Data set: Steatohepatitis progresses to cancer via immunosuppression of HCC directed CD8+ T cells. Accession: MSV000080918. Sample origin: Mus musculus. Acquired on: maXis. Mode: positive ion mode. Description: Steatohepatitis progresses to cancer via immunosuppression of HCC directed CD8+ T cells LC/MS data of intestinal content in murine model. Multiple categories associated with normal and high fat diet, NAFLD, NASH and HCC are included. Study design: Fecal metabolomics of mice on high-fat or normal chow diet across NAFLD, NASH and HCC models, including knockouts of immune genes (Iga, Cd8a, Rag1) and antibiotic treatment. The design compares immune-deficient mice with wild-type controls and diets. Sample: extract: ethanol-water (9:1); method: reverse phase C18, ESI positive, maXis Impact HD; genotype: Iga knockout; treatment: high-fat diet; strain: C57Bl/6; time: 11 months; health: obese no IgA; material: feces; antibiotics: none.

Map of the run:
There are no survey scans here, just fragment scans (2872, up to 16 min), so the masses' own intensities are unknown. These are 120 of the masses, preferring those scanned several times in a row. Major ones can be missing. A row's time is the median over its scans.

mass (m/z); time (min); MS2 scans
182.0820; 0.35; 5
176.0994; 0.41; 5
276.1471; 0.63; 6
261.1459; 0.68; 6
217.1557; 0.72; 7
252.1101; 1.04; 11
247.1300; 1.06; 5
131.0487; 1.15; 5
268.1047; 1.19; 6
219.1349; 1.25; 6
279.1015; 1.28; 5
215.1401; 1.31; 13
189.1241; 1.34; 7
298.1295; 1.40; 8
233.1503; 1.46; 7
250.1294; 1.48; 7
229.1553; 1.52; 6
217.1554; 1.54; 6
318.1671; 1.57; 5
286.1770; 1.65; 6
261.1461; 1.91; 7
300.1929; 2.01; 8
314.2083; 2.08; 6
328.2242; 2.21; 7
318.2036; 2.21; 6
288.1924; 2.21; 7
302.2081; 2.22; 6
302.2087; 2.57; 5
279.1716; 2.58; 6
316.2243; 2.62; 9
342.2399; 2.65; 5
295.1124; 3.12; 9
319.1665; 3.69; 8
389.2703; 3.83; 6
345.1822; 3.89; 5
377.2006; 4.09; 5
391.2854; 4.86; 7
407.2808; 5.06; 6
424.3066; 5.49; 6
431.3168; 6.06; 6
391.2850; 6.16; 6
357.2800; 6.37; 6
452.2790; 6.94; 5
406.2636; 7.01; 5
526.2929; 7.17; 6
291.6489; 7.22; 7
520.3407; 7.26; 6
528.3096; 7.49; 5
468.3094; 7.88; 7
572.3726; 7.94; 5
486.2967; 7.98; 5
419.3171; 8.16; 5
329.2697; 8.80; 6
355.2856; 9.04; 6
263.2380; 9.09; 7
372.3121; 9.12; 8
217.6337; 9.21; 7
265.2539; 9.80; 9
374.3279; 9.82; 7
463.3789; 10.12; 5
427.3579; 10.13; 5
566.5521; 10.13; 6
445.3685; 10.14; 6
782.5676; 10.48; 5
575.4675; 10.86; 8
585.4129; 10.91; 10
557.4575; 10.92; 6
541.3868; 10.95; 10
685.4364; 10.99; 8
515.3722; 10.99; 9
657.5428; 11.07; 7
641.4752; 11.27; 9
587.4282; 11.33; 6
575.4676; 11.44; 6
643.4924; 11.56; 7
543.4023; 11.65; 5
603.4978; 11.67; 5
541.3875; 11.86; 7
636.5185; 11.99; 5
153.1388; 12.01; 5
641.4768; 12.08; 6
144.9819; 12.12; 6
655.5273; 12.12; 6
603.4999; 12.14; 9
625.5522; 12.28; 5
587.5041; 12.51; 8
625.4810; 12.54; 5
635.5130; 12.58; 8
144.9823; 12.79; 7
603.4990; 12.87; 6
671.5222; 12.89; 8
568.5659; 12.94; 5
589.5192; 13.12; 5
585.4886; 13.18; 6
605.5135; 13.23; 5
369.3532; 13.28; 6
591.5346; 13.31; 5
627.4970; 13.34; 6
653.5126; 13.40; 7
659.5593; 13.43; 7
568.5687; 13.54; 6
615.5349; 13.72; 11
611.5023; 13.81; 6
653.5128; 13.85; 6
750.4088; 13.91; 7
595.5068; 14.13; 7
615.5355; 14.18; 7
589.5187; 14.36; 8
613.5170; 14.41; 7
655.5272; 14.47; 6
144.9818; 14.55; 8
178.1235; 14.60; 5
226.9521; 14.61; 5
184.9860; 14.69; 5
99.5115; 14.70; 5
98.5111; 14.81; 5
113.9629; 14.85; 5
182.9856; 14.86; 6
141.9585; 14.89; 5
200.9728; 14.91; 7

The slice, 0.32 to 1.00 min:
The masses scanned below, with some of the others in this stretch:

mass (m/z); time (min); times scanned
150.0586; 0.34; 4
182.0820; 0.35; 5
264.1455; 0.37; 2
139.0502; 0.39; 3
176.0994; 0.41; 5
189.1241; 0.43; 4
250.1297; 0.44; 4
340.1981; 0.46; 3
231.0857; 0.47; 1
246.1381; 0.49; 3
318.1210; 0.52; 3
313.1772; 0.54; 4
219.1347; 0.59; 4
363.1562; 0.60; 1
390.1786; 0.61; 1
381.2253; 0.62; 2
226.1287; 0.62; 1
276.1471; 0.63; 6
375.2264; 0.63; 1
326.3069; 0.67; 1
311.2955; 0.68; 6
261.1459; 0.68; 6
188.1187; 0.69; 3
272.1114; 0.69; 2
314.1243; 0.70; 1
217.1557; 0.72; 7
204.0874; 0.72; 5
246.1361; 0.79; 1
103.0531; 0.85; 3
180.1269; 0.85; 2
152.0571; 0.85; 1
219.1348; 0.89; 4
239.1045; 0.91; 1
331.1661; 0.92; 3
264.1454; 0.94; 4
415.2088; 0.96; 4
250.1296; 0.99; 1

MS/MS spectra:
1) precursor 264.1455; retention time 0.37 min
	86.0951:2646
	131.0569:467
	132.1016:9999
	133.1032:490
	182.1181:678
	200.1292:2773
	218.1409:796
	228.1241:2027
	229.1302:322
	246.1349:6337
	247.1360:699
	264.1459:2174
Ion C11H22NO6+, likely [M+H]+ of C11H21NO6; structure open.
Fragment ions: 132.1016 C6H14NO2+; 182.1181 C10H16NO2+; 200.1292 C10H18NO3+; 228.1241 C11H18NO4+; 246.1349 C11H20NO5+; 264.1459 precursor
Candidates for C11H21NO6 [M+H]+, with the chance of each: CC(C)CC(NCC(=O)C(O)C(O)CO)C(=O)O 8%; CC(C)CC(NC1OC(CO)C(O)C1O)C(=O)O (in silico) 3%; CC(C)CC(NC(=O)CC(O)C(O)CO)C(=O)O (in silico) 3%; none of these 86%

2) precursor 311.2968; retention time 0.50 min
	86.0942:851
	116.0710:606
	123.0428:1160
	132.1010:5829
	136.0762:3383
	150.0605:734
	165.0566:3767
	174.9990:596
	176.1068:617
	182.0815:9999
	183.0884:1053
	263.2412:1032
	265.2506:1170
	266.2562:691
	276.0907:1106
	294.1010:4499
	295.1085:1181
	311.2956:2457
Ion formula C20H39O2+; adduct and structure open. This scan alone may not settle the call. Much of the strong signal is not assigned to this ion.

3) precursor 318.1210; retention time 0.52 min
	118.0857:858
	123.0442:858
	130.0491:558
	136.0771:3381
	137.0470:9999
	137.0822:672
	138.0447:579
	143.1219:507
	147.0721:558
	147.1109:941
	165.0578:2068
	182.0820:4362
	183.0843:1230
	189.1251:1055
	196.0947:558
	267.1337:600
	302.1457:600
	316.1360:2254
Fragments with one fitting formula: 130.0491 C5H8NO3+, 123.0442 C7H7O2+, 118.0857 C5H12NO2+.

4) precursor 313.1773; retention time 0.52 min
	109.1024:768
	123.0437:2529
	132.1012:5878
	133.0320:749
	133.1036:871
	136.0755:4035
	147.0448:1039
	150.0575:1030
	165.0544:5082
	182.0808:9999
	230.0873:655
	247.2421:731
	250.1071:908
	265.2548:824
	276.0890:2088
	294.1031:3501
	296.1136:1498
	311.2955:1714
Tentative formulas, best first: C15H25N2O5+ 0.26.

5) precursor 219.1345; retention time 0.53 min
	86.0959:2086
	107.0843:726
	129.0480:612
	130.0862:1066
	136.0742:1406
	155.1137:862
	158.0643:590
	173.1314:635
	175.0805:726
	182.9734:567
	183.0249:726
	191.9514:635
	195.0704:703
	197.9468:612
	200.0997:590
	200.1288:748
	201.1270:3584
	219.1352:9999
Ion C9H19N2O4+, likely [M+H]+ of C9H18N2O4; structure open.

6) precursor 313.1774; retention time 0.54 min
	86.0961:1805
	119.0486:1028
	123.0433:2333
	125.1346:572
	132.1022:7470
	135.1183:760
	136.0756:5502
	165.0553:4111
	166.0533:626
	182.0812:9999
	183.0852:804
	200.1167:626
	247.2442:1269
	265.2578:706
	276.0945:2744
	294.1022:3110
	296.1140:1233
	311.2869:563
Fragments with one fitting formula: 132.1022 C6H14NO2+, 86.0961 C5H12N+. Possible markers: 86.0961 (leucine or isoleucine immonium). Tentative formulas, best first: C15H25N2O5+ 0.10.

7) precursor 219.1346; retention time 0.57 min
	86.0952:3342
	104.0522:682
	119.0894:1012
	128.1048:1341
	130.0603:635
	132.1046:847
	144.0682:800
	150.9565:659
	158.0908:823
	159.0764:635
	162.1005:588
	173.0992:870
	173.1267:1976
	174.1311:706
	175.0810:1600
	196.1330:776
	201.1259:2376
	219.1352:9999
Ion C9H19N2O4+, likely [M+H]+ of C9H18N2O4; structure open.

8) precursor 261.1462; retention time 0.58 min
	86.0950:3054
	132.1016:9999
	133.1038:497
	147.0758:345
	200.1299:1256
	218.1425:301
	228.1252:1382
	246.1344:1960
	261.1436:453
Ion C11H21N2O5+, likely [M+H]+ of C11H20N2O5; structure open. This scan alone may not settle the call.
Fragment ions: 132.1016 C6H14NO2+; 261.1436 precursor

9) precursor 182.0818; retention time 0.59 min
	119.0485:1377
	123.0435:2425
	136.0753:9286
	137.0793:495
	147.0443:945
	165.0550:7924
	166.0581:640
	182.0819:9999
Neutral formula C9H11NO3 ([M+H]+); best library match Tyrosine, SMILES NC(Cc1ccc(O)cc1)C(=O)O.
Fragment ions: 119.0485 C8H7O+; 123.0435 C7H7O2+; 136.0753 C8H10NO+; 147.0443 C9H7O2+; 165.0550 C9H9O3+; 182.0819 precursor

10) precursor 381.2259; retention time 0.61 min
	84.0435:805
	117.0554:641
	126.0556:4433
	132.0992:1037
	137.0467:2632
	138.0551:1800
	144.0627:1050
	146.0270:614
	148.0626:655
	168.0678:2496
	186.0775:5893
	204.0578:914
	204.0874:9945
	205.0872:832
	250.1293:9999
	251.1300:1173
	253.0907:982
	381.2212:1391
Fragments with one fitting formula: 138.0551 C7H8NO2+, 126.0556 C6H8NO2+, 117.0554 C5H9O3+.

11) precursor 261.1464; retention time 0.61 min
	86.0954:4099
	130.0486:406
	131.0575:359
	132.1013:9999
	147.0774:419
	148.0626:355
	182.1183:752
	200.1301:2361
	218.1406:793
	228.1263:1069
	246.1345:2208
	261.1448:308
Ion C11H21N2O5+, likely [M+H]+ of C11H20N2O5; structure open. This scan alone may not settle the call.
Fragment ions: 132.1013 C6H14NO2+; 147.0774 C5H11N2O3+; 182.1183 C10H16NO2+; 261.1448 precursor

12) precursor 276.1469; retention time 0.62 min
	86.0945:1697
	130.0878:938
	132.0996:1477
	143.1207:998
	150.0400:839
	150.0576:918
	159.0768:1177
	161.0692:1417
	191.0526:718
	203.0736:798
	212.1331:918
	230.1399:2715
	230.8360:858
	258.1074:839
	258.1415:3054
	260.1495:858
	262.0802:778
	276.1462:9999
Precursor loses CH2O2 to 230.1399, C6H10O4 to 130.0878.

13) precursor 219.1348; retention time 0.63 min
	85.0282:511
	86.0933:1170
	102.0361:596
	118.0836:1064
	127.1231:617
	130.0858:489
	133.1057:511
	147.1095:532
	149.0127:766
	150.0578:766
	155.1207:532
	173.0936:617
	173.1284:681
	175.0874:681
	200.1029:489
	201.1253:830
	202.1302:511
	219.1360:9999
Precursor loses CH2O2 to 173.1284. Fragments with one fitting formula: 127.1231 C7H15N2+, 85.0282 C4H5O2+.

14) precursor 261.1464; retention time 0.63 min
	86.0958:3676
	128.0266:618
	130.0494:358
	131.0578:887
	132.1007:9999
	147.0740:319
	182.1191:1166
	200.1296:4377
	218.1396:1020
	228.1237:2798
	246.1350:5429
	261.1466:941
Best ion formula, uncertain: C11H21N2O5+. This scan alone may not settle the call.

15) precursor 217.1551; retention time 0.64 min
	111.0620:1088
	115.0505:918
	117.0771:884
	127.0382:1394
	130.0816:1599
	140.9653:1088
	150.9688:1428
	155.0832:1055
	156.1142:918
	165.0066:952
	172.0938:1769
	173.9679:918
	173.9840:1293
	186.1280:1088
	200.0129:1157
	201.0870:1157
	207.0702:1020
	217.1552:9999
Best ion formula, uncertain: C10H21N2O3+. This scan alone may not settle the call. Much of the strong signal is not assigned to this ion.

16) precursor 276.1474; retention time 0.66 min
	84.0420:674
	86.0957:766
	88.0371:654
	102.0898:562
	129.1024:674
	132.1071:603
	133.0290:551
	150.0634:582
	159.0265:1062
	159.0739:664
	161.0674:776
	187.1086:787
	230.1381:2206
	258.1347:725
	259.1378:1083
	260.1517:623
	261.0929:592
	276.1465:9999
Fragments with one fitting formula: 129.1024 C6H13N2O+, 86.0957 C5H12N+. Possible markers: 86.0957 (leucine or isoleucine immonium).

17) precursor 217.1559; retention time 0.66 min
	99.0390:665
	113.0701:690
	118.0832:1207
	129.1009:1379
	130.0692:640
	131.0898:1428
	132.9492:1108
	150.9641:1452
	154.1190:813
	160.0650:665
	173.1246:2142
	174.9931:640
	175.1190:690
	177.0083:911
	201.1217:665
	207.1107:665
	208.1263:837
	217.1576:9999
No confident match or formula.

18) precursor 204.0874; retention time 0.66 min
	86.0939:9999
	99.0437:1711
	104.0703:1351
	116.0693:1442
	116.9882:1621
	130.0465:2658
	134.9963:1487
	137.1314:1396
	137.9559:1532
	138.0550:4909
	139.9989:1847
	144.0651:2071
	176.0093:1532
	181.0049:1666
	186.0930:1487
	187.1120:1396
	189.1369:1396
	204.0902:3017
Best ion formula, uncertain: C8H14NO5+. Much of the strong signal is not assigned to this ion.

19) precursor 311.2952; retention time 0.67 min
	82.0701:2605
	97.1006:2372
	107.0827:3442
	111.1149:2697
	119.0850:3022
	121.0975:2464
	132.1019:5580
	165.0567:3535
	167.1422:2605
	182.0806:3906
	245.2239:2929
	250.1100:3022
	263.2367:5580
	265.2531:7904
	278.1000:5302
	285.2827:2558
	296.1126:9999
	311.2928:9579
Precursor loses C2H6O to 265.2531. Fragments with one fitting formula: 97.1006 C7H13+.

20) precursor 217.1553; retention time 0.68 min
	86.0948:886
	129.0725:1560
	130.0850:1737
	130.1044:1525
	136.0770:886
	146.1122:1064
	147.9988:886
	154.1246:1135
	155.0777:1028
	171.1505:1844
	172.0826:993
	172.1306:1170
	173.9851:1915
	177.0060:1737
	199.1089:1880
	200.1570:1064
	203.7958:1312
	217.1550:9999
Best ion formula, uncertain: C10H21N2O3+. This scan alone may not settle the call. Much of the strong signal is not assigned to this ion.

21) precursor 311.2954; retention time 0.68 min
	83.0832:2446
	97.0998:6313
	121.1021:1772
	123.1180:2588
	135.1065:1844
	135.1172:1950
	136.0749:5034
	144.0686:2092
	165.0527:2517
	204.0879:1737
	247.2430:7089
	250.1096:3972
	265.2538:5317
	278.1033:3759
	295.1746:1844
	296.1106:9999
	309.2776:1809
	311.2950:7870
Best ion formula, uncertain: C20H39O2+. Much of the strong signal is not assigned to this ion.

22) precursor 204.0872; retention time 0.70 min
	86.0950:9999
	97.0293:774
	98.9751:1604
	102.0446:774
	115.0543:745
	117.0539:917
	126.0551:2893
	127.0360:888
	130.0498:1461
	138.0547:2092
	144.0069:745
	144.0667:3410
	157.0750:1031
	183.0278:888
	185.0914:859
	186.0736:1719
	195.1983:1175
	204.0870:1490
Ion formula C8H14NO5+; adduct and structure open.

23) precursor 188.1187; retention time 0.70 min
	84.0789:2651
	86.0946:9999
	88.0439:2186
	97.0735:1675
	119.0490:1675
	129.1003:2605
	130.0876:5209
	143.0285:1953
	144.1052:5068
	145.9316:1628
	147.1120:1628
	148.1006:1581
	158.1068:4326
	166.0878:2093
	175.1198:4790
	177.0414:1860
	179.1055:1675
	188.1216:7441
Precursor loses CH2O to 158.1068.

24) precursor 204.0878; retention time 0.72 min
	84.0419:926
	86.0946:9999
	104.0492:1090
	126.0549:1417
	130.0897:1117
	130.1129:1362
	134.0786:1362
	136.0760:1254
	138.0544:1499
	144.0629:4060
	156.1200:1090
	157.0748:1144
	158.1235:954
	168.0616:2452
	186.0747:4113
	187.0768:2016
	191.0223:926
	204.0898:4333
Ion formula C8H14NO5+; adduct and structure open.

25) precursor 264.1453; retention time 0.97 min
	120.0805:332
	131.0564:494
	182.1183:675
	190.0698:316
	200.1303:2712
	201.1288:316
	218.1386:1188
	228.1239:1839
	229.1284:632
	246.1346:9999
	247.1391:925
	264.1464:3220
Ion C11H22NO6+, likely [M+H]+ of C11H21NO6; structure open. Likely class: Carboxylic acids and derivatives.
Fragment ions: 182.1183 C10H16NO2+; 218.1386 C10H20NO4+; 228.1239 C11H18NO4+; 246.1346 C11H20NO5+; 264.1464 precursor
Candidates for C11H21NO6 [M+H]+, with the chance of each: CC(C)CC(NCC(=O)C(O)C(O)CO)C(=O)O 19%; CC(C)CC(NCC1(O)OCC(O)C1O)C(=O)O (in silico) 11%; CCC(C)C(NCC(=O)C(O)C(O)CO)C(=O)O 4%; none of these 66%

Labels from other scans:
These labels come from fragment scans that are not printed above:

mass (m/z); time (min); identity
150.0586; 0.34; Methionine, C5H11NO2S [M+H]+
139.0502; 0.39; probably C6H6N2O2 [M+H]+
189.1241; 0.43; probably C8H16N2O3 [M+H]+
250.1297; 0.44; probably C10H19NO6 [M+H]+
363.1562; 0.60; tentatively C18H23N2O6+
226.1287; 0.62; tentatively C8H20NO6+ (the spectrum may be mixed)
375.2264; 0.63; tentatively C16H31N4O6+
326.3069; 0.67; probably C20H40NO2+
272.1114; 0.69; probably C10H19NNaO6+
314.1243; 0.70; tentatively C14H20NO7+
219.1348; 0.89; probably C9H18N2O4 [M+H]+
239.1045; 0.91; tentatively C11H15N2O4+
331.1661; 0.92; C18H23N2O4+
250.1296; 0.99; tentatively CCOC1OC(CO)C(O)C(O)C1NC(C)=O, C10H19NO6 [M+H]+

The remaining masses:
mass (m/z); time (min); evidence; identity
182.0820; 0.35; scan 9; putatively Tyrosine, C9H11NO3 [M+H]+
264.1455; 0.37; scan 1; probably C11H21NO6 [M+H]+
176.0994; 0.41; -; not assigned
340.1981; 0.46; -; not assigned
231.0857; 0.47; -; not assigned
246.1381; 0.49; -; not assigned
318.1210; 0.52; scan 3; not assigned
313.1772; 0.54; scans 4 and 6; not assigned
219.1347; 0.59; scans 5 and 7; probably C9H18N2O4 [M+H]+
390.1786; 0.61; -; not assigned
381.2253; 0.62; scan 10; not assigned
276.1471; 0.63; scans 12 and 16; not assigned
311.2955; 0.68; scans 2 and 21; probably C20H39O2+ (the spectrum may be mixed)
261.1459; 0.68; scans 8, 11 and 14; probably C11H20N2O5 [M+H]+
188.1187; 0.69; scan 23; not assigned
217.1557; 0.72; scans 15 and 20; tentatively C10H21N2O3+ (the spectrum may be mixed)
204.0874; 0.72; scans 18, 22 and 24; tentatively C8H14NO5+ (the spectrum may be mixed)
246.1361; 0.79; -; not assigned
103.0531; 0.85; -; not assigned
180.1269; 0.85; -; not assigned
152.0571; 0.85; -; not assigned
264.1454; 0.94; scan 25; probably C11H21NO6 [M+H]+
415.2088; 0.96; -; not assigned